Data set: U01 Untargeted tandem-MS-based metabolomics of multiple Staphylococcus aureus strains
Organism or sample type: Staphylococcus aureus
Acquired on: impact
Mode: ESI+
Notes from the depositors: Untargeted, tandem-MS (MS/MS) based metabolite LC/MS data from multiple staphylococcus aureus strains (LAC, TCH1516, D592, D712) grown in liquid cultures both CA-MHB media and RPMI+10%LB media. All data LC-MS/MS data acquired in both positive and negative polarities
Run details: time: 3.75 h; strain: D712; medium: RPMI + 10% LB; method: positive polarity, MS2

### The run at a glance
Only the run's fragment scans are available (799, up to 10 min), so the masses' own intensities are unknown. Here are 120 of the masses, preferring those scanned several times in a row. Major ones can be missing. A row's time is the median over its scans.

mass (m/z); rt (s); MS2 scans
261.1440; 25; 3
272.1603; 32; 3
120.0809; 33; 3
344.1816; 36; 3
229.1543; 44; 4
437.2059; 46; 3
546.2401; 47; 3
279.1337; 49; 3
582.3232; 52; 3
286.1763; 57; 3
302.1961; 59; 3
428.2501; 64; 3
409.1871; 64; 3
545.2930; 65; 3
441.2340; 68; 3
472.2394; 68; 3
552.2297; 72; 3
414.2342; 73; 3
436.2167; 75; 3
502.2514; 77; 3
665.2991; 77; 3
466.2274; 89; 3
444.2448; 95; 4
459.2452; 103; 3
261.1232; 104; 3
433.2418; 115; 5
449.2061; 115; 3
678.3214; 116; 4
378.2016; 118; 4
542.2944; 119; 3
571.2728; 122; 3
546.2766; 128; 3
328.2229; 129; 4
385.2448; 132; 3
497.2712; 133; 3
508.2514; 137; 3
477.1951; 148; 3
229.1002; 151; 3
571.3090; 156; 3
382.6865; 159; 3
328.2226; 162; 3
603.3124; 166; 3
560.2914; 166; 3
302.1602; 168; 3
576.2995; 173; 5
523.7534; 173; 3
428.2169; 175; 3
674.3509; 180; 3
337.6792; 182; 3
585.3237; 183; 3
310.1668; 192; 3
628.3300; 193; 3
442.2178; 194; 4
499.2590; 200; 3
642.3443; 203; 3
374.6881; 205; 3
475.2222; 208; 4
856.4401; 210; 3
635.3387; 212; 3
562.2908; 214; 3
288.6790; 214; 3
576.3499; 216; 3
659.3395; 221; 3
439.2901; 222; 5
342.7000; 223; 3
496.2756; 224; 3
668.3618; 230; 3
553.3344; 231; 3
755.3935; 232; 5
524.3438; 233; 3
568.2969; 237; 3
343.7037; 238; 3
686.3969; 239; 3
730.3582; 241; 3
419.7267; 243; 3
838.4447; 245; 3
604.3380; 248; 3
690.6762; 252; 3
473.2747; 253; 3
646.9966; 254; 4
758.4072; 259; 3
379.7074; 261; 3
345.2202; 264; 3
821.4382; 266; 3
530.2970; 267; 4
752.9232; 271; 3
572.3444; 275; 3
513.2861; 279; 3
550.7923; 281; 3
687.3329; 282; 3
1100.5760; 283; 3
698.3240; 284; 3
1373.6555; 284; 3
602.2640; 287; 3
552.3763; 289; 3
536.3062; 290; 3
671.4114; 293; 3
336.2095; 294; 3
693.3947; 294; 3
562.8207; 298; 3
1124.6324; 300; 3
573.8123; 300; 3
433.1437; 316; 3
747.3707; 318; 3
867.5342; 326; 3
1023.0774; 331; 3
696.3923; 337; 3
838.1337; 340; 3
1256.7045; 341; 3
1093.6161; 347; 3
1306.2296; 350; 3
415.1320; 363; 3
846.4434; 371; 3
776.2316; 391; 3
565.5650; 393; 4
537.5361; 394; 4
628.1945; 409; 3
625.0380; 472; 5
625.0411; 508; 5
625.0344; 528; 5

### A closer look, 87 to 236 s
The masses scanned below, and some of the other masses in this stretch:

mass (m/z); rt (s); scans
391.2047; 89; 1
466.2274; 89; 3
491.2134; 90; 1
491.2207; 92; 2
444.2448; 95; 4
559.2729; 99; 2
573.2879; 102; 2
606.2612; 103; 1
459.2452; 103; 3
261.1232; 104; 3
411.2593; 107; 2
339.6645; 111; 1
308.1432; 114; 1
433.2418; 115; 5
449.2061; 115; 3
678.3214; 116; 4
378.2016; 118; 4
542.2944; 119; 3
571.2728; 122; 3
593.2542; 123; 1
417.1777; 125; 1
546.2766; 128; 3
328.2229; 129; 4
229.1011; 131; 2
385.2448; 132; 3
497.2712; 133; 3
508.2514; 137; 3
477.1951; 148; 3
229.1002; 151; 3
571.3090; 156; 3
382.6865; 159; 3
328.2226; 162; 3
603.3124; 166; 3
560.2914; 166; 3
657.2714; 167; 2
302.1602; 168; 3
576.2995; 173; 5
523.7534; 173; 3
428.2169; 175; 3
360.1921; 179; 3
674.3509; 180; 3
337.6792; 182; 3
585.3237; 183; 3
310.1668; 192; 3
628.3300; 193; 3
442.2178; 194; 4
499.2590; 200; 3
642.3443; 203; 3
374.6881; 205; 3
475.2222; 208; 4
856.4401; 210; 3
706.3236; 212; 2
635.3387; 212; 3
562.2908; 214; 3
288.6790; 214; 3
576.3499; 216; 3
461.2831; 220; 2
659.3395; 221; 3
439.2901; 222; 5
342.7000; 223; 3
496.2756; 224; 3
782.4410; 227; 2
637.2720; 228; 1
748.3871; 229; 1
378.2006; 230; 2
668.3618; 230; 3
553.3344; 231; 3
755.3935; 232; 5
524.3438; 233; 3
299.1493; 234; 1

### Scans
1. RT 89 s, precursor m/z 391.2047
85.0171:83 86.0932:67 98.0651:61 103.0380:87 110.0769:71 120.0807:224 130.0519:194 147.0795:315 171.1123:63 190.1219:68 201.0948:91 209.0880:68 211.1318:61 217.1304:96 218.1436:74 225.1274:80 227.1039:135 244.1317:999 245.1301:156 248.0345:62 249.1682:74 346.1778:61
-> Small ions: 120.0807 C8H10N+, 103.0380 C4H7O3+. Commonly read as 120.0807 (phenylalanine immonium), though other structures fit.

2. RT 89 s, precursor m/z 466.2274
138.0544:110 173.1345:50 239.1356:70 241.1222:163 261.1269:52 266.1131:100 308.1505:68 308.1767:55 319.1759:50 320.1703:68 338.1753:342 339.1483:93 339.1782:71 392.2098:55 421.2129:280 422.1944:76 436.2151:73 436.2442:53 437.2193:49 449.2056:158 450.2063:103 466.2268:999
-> C19H33N5NaO7+; most likely C19H33N5O7 as [M+Na]+. No structure assigned. A better scan would help confirm this. (p = 0.91).
Peak assignments: m/z 138.0544 C7H8NO2+; m/z 241.1222 C16H17O2+; m/z 266.1131 C12H16N3O4+; m/z 338.1753 C13H25N5NaO4+ (loss of C6H8O3); m/z 339.1483 C14H24N2NaO6+ (loss of C5H9N3O); m/z 436.2151 C18H31N5NaO6+ (loss of CH2O); m/z 466.2268 C19H33N5NaO7+ (precursor)

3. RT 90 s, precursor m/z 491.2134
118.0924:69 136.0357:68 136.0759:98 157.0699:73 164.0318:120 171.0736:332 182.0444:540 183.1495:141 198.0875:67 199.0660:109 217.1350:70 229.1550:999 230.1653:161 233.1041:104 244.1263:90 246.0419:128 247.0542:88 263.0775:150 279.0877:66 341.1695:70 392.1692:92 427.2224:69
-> C20H35N4O8S+; most likely C20H34N4O8S as [M+H]+. No structure assigned. A better scan would help confirm this. (p = 0.83).
Peak assignments: m/z 136.0759 C8H10NO+; m/z 157.0699 C5H9N4O2+; m/z 182.0444 C8H8NO4+; m/z 183.1495 C10H19N2O+; m/z 217.1350 C10H21N2OS+; m/z 229.1550 C11H21N2O3+; m/z 246.0419 C9H12NO5S+; m/z 279.0877 C11H19O6S+

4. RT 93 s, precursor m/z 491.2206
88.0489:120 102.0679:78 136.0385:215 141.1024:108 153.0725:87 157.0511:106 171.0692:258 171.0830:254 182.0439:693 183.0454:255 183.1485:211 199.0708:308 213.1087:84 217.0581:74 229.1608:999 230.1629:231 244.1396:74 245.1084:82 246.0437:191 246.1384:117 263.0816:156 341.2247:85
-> C20H35N4O8S+; most likely C20H34N4O8S as [M+H]+. No structure assigned. A better scan would help confirm this. (p = 0.83).
Peak assignments: m/z 136.0385 C7H6NO2+; m/z 141.1024 C7H13N2O+; m/z 153.0725 C9H13S+; m/z 157.0511 C8H5N4+; m/z 171.0692 C6H11N4S+; m/z 171.0830 C9H15OS+; m/z 182.0439 C8H8NO4+; m/z 183.1485 C10H19N2O+; m/z 199.0708 C8H11N2O4+; m/z 213.1087 C6H17N2O6+; m/z 229.1608 C13H25OS+; m/z 246.0437 C9H12NO5S+

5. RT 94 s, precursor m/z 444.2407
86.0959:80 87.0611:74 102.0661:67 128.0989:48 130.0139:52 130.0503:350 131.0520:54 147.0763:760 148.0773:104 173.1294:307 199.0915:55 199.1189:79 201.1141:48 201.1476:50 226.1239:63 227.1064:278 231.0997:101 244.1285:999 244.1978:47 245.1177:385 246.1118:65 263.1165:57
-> C19H34N5O7+; most likely C19H33N5O7 as [M+H]+. No structure assigned. A better scan would help confirm this. (p = 0.91).
Peak assignments: m/z 86.0959 C5H12N+; m/z 102.0661 C3H8N3O+; m/z 130.0503 C5H8NO3+; m/z 147.0763 C5H11N2O3+; m/z 199.0915 C5H15N2O6+; m/z 199.1189 C8H15N4O2+; m/z 201.1476 C11H21O3+; m/z 227.1064 C15H15O2+; m/z 231.0997 C14H15O3+; m/z 244.1285 C10H18N3O4+

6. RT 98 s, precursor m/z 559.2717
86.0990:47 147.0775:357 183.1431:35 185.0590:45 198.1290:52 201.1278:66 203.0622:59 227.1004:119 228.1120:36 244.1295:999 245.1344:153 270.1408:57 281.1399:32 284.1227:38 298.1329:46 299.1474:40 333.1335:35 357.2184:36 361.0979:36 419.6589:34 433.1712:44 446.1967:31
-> C23H39N6O10+; most likely C23H38N6O10 as [M+H]+. No structure assigned. (p = 0.89). Likely class: Polypeptides. A better scan would help confirm this.
Peak assignments: m/z 185.0590 C12H9O2+; m/z 201.1278 C14H17O+; m/z 227.1004 C10H15N2O4+; m/z 433.1712 C20H25N4O7+

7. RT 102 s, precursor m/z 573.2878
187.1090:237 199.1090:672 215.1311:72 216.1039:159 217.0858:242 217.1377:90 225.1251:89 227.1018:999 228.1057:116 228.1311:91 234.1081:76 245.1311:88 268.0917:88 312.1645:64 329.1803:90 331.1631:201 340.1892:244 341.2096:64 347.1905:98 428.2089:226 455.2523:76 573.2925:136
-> C24H41N6O10+; most likely C24H40N6O10 as [M+H]+. No structure assigned. (p = 0.88).
Peak assignments: m/z 217.0858 C13H13O3+; m/z 225.1251 C16H17O+; m/z 234.1081 C8H16N3O5+; m/z 245.1311 C19H17+; m/z 268.0917 C11H14N3O5+; m/z 331.1631 C18H23N2O4+; m/z 340.1892 C21H26NO3+; m/z 347.1905 C14H27N4O6+

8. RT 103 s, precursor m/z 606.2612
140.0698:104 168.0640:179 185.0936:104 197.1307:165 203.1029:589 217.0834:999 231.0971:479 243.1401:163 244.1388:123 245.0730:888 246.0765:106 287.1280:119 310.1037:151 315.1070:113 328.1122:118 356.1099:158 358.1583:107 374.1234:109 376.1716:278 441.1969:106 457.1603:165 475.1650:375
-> C24H40N5O13+; most likely C24H39N5O13 as [M+H]+. No structure assigned. (p = 0.89).
Peak assignments: m/z 140.0698 C7H10NO2+; m/z 168.0640 C8H10NO3+; m/z 197.1307 C15H17+; m/z 203.1029 C8H15N2O4+; m/z 231.0971 C9H15N2O5+; m/z 244.1388 C9H18N5O3+; m/z 328.1122 C13H18N3O7+; m/z 356.1099 C14H18N3O8+; m/z 358.1583 C15H24N3O7+

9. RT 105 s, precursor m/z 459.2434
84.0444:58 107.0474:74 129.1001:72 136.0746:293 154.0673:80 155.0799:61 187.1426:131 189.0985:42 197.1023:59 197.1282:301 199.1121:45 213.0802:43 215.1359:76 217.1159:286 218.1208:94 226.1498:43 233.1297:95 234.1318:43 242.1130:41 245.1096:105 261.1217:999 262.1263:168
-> C20H35N4O8+; most likely C20H34N4O8 as [M+H]+. No structure assigned. A better scan would help confirm this. (p = 0.92).
Ranked candidates for C20H34N4O8 [M+H]+: CCC(C)C(NC(=O)C(N)CCC(=O)O)C(=O)N1CCCC1C(=O)NC(C(=O)O)C(C)O (in silico), p=0.08; CC(C)CC(NC(=O)C(N)CCC(=O)O)C(=O)N1CCCC1C(=O)NC(C(=O)O)C(C)O (in silico), p=0.05; not listed, p=0.87
Peak assignments: m/z 84.0444 C4H6NO+; m/z 136.0746 C8H10NO+; m/z 155.0799 C7H11N2O2+; m/z 187.1426 C9H19N2O2+; m/z 197.1282 C10H17N2O2+; m/z 199.1121 C14H15O+; m/z 213.0802 C4H13N4O6+; m/z 217.1159 C9H17N2O4+; m/z 233.1297 C18H17+; m/z 242.1130 C10H16N3O4+; m/z 245.1096 C5H17N4O7+

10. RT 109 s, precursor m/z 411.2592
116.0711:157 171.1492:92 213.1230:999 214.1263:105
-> Likely CC(C)C(N)C(=O)NC(C(=O)N1CCCC1C(=O)N1CCCC1C(=O)O)C(C)C or a close isomer (C20H34N4O5, [M+H]+). (p = 0.78).
Peak assignments: m/z 116.0711 C5H10NO2+; m/z 171.1492 C9H19N2O+; m/z 213.1230 C10H17N2O3+ (loss of C10H18N2O2)

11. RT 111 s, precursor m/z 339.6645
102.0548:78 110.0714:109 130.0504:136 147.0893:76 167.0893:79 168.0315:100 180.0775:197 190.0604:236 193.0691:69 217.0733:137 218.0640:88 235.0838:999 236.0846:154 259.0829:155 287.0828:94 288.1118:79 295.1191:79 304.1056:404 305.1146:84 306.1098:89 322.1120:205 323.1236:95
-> Small ions: 102.0548 C4H8NO2+.

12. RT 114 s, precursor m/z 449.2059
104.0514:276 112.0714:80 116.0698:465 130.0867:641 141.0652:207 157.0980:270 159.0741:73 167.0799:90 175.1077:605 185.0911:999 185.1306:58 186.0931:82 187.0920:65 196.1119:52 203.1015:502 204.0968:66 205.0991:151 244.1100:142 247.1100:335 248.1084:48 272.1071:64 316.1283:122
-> Tentatively CSCCC(NC(=O)C(NC(=O)C(N)C(C)O)C(C)O)C(=O)N1CCCC1C(=O)O or a related isomer (C18H32N4O7S, [M+H]+). (p = 0.59).
Peak assignments: m/z 104.0514 C4H10NS+; m/z 116.0698 C5H10NO2+; m/z 130.0867 C6H12NO2+; m/z 141.0652 C6H9N2O2+; m/z 167.0799 C8H11N2O2+; m/z 175.1077 C7H15N2O3+; m/z 185.0911 C8H13N2O3+; m/z 185.1306 C14H17+; m/z 203.1015 C8H15N2O4+; m/z 204.0968 C7H14N3O4+; m/z 247.1100 C10H19N2O3S+

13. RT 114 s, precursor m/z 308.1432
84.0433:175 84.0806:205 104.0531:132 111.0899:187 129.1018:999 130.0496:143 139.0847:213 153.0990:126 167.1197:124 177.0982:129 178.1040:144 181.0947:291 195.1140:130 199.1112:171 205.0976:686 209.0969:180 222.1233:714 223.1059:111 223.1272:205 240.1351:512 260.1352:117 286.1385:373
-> Tentative formulas, best first: C15H22N3O2S+ 0.10. Small ions: 130.0496 C5H8NO3+, 84.0806 C5H10N+. Commonly read as 84.0806 (lysine or pipecolate immonium), though other structures fit.

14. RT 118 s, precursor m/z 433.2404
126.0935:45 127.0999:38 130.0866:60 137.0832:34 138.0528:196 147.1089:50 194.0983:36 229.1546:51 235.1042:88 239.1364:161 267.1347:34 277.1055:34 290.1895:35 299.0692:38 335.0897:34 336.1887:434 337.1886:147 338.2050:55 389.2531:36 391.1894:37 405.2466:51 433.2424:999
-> Tentatively CC(C)C(N)C(=O)NC(C(=O)N1CCCC1C(=O)N1CCCC1C(=O)O)C(C)C or a related isomer (C20H34N4O5, [M+Na]+). (p = 0.61). Likely class: Polypeptides. A better scan would help confirm this.
Peak assignments: m/z 130.0866 C6H12NO2+; m/z 389.2531 C19H34N4NaO3+ (loss of CO2); m/z 405.2466 C19H34N4NaO4+ (loss of CO); m/z 433.2424 C20H34N4NaO5+ (precursor)

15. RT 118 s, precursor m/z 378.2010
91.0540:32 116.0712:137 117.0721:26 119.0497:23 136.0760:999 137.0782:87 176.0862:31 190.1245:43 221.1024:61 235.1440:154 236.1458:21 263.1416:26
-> Likely Tyr-Val-Pro, CC(C)C(NC(=O)C(N)Cc1ccc(O)cc1)C(=O)N1CCCC1C(=O)O or a close isomer (C19H27N3O5, [M+H]+). (p = 0.78). Likely class: Carboxylic acids and derivatives.
Peak assignments: m/z 116.0712 C5H10NO2+; m/z 136.0760 C8H10NO+; m/z 235.1440 C13H19N2O2+ (loss of C6H9NO3)

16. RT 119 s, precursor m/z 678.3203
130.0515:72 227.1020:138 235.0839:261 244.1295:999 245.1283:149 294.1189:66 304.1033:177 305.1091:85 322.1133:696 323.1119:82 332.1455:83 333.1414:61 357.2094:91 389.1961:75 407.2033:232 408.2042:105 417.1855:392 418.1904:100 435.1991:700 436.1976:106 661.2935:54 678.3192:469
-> Tentative composition C29H44N9O10+. (p = 0.61).
Peak assignments: m/z 661.2935 C29H41N8O10+ (loss of NH3); m/z 678.3192 C29H44N9O10+ (precursor)

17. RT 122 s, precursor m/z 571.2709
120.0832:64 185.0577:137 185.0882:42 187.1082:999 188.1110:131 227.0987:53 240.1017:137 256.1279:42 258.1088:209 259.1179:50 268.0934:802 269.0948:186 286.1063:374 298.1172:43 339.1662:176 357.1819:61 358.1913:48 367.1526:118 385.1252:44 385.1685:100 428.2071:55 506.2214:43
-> C24H39N6O10+; most likely C24H38N6O10 as [M+H]+. No structure assigned. (p = 0.79).
Peak assignments: m/z 187.1082 C8H15N2O3+; m/z 240.1017 C15H14NO2+; m/z 256.1279 C11H18N3O4+; m/z 298.1172 C16H16N3O3+; m/z 506.2214 C23H32N5O8+

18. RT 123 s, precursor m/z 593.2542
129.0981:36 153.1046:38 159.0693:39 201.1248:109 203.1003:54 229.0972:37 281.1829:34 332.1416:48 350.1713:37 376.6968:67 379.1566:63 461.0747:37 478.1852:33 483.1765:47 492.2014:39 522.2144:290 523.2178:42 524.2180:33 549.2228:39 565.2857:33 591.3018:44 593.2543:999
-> Elutes with scan 17, and together they fit one molecule, C24H38N6O10, as [M+H]+ there and [M+Na]+ here. The ion is then C24H38N6NaO10+.
Peak assignments: m/z 478.1852 C19H29N5NaO8+ (loss of C5H9NO2); m/z 483.1765 C17H28N6NaO9+ (loss of C7H10O); m/z 492.2014 C20H31N5NaO8+ (loss of C4H7NO2); m/z 593.2543 C24H38N6NaO10+ (precursor)

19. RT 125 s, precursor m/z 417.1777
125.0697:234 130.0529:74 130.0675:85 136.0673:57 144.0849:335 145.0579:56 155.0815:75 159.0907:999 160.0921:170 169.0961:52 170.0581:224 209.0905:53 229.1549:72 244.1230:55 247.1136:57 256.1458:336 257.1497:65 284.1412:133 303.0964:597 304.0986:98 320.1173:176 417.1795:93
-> Likely O=C(O)CC(NC(=O)C(Cc1c[nH]c2ccccc12)NC(=O)C1CCCN1)C(=O)O or a close isomer (C20H24N4O6, [M+H]+). (p = 0.73).
Peak assignments: m/z 125.0697 C6H9N2O+; m/z 155.0815 C7H11N2O2+; m/z 159.0907 C10H11N2+; m/z 169.0961 C8H13N2O2+; m/z 209.0905 C10H13N2O3+; m/z 303.0964 C15H15N2O5+ (loss of C5H10N2O); m/z 417.1795 C20H25N4O6+ (precursor)

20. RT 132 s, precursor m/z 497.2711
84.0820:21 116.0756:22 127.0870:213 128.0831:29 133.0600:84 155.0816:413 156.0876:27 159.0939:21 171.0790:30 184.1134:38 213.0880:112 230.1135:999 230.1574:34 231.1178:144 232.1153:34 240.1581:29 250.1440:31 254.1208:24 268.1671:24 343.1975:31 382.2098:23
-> Tentatively CCC(C)C(NC(=O)C1CCCN1C(=O)CN)C(=O)N1CCCC1C(=O)NC(CC(N)=O)C(=O)O or a related isomer (C22H36N6O7, [M+H]+). (p = 0.52). Likely class: Polypeptides.
Peak assignments: m/z 127.0870 C6H11N2O+; m/z 133.0600 C4H9N2O3+; m/z 155.0816 C7H11N2O2+; m/z 213.0880 C10H9N6+; m/z 230.1135 C9H16N3O4+

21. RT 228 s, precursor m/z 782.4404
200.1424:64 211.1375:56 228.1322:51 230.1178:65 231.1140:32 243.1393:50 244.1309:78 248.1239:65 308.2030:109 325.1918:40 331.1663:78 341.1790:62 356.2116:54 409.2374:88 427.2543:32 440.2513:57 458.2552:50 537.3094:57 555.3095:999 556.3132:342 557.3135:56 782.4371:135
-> Tentatively CCC(C)C(NC(=O)C(N)CC(N)=O)C(=O)N1CCCC1C(=O)N1CCCC1C(=O)NC(CC(C)C)C(=O)NC(C(=O)NC(CCC(N)=O)C(=O)O)C(C)O or a related isomer (C35H59N9O11, [M+H]+). (p = 0.52).
Ranked candidates for C35H59N9O11 [M+H]+: CCC(C)C(NC(=O)C(N)CC(N)=O)C(=O)N1CCCC1C(=O)N1CCCC1C(=O)NC(CC(C)C)C(=O)NC(C(=O)NC(CCC(N)=O)C(=O)O)C(C)O, p=0.25; not listed, p=0.75
Peak assignments: m/z 200.1424 C14H18N+; m/z 782.4371 C35H60N9O11+ (precursor)

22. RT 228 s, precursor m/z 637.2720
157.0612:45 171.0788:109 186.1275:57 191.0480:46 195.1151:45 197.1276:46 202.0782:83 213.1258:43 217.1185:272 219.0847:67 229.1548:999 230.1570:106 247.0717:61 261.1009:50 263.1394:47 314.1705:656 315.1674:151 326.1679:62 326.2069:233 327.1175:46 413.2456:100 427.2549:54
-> Tentative composition C26H45N4O12S+. (p = 0.54).
Peak assignments: m/z 157.0612 C6H9N2O3+; m/z 171.0788 C12H11O+; m/z 186.1275 C13H16N+; m/z 197.1276 C10H17N2O2+; m/z 213.1258 C15H17O+; m/z 217.1185 C9H17N2O4+; m/z 229.1548 C11H21N2O3+

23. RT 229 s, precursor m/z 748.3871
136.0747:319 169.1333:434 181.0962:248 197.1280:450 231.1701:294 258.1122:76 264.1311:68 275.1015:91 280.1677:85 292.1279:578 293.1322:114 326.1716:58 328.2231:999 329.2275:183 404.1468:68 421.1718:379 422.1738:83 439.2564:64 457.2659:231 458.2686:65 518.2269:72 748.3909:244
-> Tentatively CC(C)CC(NC(=O)C(NC(=O)C1CCCN1C(=O)C(CCC(=O)O)NC(=O)C(CCC(N)=O)NC(=O)C(N)Cc1ccc(O)cc1)C(C)C)C(=O)O or a related isomer (C35H53N7O11, [M+H]+). (p = 0.52).
Peak assignments: m/z 136.0747 C8H10NO+; m/z 169.1333 C9H17N2O+; m/z 181.0962 C9H13N2O2+; m/z 197.1280 C10H17N2O2+; m/z 231.1701 C11H23N2O3+; m/z 280.1677 C19H22NO+; m/z 748.3909 C35H54N7O11+ (precursor)

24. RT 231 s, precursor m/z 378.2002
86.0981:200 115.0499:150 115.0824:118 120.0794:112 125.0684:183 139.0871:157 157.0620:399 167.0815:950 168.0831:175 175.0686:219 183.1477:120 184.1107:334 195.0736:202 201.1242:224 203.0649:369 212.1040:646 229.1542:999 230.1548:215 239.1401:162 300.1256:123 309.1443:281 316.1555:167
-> Probably not a sample metabolite as such: magnesium adduct ion, MgC18H30N2O5+. (p = 0.60)

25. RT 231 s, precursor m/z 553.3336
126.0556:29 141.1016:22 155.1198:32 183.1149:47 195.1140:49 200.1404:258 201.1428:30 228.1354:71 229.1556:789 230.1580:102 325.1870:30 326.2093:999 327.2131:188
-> Tentatively CCC(C)C(NC(=O)C(N)CC(N)=O)C(=O)N1CCCC1C(=O)N1CCCC1C(=O)NC(CC(C)C)C(=O)O or a related isomer (C26H44N6O7, [M+H]+). (p = 0.52).
Peak assignments: m/z 183.1149 C14H15+; m/z 326.2093 C21H28NO2+

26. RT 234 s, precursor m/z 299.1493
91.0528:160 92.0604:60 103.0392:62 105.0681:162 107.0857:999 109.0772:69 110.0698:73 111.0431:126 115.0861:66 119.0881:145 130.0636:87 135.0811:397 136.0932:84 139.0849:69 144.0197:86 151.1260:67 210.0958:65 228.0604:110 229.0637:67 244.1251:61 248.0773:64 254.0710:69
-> C15H23O6+; most likely C15H22O6 as [M+H]+. No structure assigned. A better scan would help confirm this. (p = 0.75).
Peak assignments: m/z 91.0528 C7H7+; m/z 103.0392 C4H7O3+ (loss of C11H16O3); m/z 105.0681 C8H9+ (loss of C7H14O6); m/z 107.0857 C8H11+ (loss of C7H12O6); m/z 111.0431 C6H7O2+ (loss of C9H16O4); m/z 135.0811 C9H11O+ (loss of C6H12O5)

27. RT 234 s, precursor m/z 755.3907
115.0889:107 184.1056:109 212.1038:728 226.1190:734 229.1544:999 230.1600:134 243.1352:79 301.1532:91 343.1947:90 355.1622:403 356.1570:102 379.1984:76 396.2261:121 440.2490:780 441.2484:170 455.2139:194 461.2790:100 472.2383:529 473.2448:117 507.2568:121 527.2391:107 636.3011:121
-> C33H55N8O12+; most likely C33H54N8O12 as [M+H]+. No structure assigned. (p = 0.81).
Peak assignments: m/z 229.1544 C11H21N2O3+; m/z 301.1532 C17H21N2O3+; m/z 396.2261 C23H30N3O3+

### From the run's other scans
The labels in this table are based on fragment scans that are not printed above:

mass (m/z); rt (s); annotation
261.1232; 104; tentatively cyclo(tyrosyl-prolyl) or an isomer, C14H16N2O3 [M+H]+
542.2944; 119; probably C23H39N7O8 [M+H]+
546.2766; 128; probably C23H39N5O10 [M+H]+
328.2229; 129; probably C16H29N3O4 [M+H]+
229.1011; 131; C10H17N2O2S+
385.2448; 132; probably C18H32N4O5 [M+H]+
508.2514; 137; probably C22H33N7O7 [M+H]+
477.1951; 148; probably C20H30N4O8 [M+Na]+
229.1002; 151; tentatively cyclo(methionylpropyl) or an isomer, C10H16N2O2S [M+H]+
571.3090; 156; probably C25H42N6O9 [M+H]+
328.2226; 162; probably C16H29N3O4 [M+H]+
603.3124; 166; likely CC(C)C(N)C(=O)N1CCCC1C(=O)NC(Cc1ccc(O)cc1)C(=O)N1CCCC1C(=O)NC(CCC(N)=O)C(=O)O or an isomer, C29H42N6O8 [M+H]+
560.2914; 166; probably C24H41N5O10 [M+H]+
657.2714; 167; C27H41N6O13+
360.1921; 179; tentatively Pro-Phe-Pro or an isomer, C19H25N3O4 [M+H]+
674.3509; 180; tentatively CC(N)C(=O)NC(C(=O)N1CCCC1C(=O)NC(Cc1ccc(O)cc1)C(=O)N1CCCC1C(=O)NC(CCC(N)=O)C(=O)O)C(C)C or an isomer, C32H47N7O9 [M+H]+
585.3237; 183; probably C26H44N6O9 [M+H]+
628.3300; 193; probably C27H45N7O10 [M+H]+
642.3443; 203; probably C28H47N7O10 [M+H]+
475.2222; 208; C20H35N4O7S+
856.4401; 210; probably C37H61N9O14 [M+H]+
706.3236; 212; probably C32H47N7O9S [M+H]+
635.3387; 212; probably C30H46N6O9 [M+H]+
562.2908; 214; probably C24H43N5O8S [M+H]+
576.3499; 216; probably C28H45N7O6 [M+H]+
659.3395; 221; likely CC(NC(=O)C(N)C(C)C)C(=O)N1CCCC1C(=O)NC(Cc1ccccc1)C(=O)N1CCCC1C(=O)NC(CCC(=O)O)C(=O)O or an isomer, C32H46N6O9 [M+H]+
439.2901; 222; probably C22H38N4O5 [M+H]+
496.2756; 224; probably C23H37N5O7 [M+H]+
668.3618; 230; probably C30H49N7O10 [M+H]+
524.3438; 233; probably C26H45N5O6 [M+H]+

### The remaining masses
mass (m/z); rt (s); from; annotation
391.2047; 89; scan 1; no label
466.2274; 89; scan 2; probably C19H33N5O7 [M+Na]+
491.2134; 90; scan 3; probably C20H34N4O8S [M+H]+
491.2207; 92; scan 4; probably C20H34N4O8S [M+H]+
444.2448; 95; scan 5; probably C19H33N5O7 [M+H]+
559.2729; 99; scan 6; probably C23H38N6O10 [M+H]+
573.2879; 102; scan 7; probably C24H40N6O10 [M+H]+
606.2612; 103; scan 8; probably C24H39N5O13 [M+H]+
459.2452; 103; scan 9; probably C20H34N4O8 [M+H]+
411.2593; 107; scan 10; likely CC(C)C(N)C(=O)NC(C(=O)N1CCCC1C(=O)N1CCCC1C(=O)O)C(C)C or an isomer, C20H34N4O5 [M+H]+
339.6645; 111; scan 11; no label
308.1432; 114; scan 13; no label
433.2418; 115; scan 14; tentatively CC(C)C(N)C(=O)NC(C(=O)N1CCCC1C(=O)N1CCCC1C(=O)O)C(C)C or an isomer, C20H34N4O5 [M+Na]+
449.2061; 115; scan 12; tentatively CSCCC(NC(=O)C(NC(=O)C(N)C(C)O)C(C)O)C(=O)N1CCCC1C(=O)O or an isomer, C18H32N4O7S [M+H]+
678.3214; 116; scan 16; tentatively C29H44N9O10+
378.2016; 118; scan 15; likely Tyr-Val-Pro or an isomer, C19H27N3O5 [M+H]+
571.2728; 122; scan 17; probably C24H38N6O10 [M+H]+
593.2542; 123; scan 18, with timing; probably [M+Na]+ of the molecule that gives 571.2728 (C24H38N6O10)
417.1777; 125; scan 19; likely O=C(O)CC(NC(=O)C(Cc1c[nH]c2ccccc12)NC(=O)C1CCCN1)C(=O)O or an isomer, C20H24N4O6 [M+H]+
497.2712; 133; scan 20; tentatively CCC(C)C(NC(=O)C1CCCN1C(=O)CN)C(=O)N1CCCC1C(=O)NC(CC(N)=O)C(=O)O or an isomer, C22H36N6O7 [M+H]+
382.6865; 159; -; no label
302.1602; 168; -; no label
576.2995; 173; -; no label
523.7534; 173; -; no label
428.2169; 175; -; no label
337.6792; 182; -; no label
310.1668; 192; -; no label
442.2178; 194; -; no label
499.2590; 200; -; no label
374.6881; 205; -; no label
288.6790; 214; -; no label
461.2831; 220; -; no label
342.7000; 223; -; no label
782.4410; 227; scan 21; tentatively CCC(C)C(NC(=O)C(N)CC(N)=O)C(=O)N1CCCC1C(=O)N1CCCC1C(=O)NC(CC(C)C)C(=O)NC(C(=O)NC(CCC(N)=O)C(=O)O)C(C)O or an isomer, C35H59N9O11 [M+H]+
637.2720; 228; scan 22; tentatively C26H45N4O12S+
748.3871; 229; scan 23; tentatively CC(C)CC(NC(=O)C(NC(=O)C1CCCN1C(=O)C(CCC(=O)O)NC(=O)C(CCC(N)=O)NC(=O)C(N)Cc1ccc(O)cc1)C(C)C)C(=O)O or an isomer, C35H53N7O11 [M+H]+
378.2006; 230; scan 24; probably a magnesium adduct ion
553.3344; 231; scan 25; tentatively CCC(C)C(NC(=O)C(N)CC(N)=O)C(=O)N1CCCC1C(=O)N1CCCC1C(=O)NC(CC(C)C)C(=O)O or an isomer, C26H44N6O7 [M+H]+
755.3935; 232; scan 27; probably C33H54N8O12 [M+H]+
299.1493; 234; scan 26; probably C15H22O6 [M+H]+

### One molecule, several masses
- At 122 s, 2 masses probably come from one molecule, C24H38N6O10: 571.2728 [M+H]+ and 593.2542 [M+Na]+.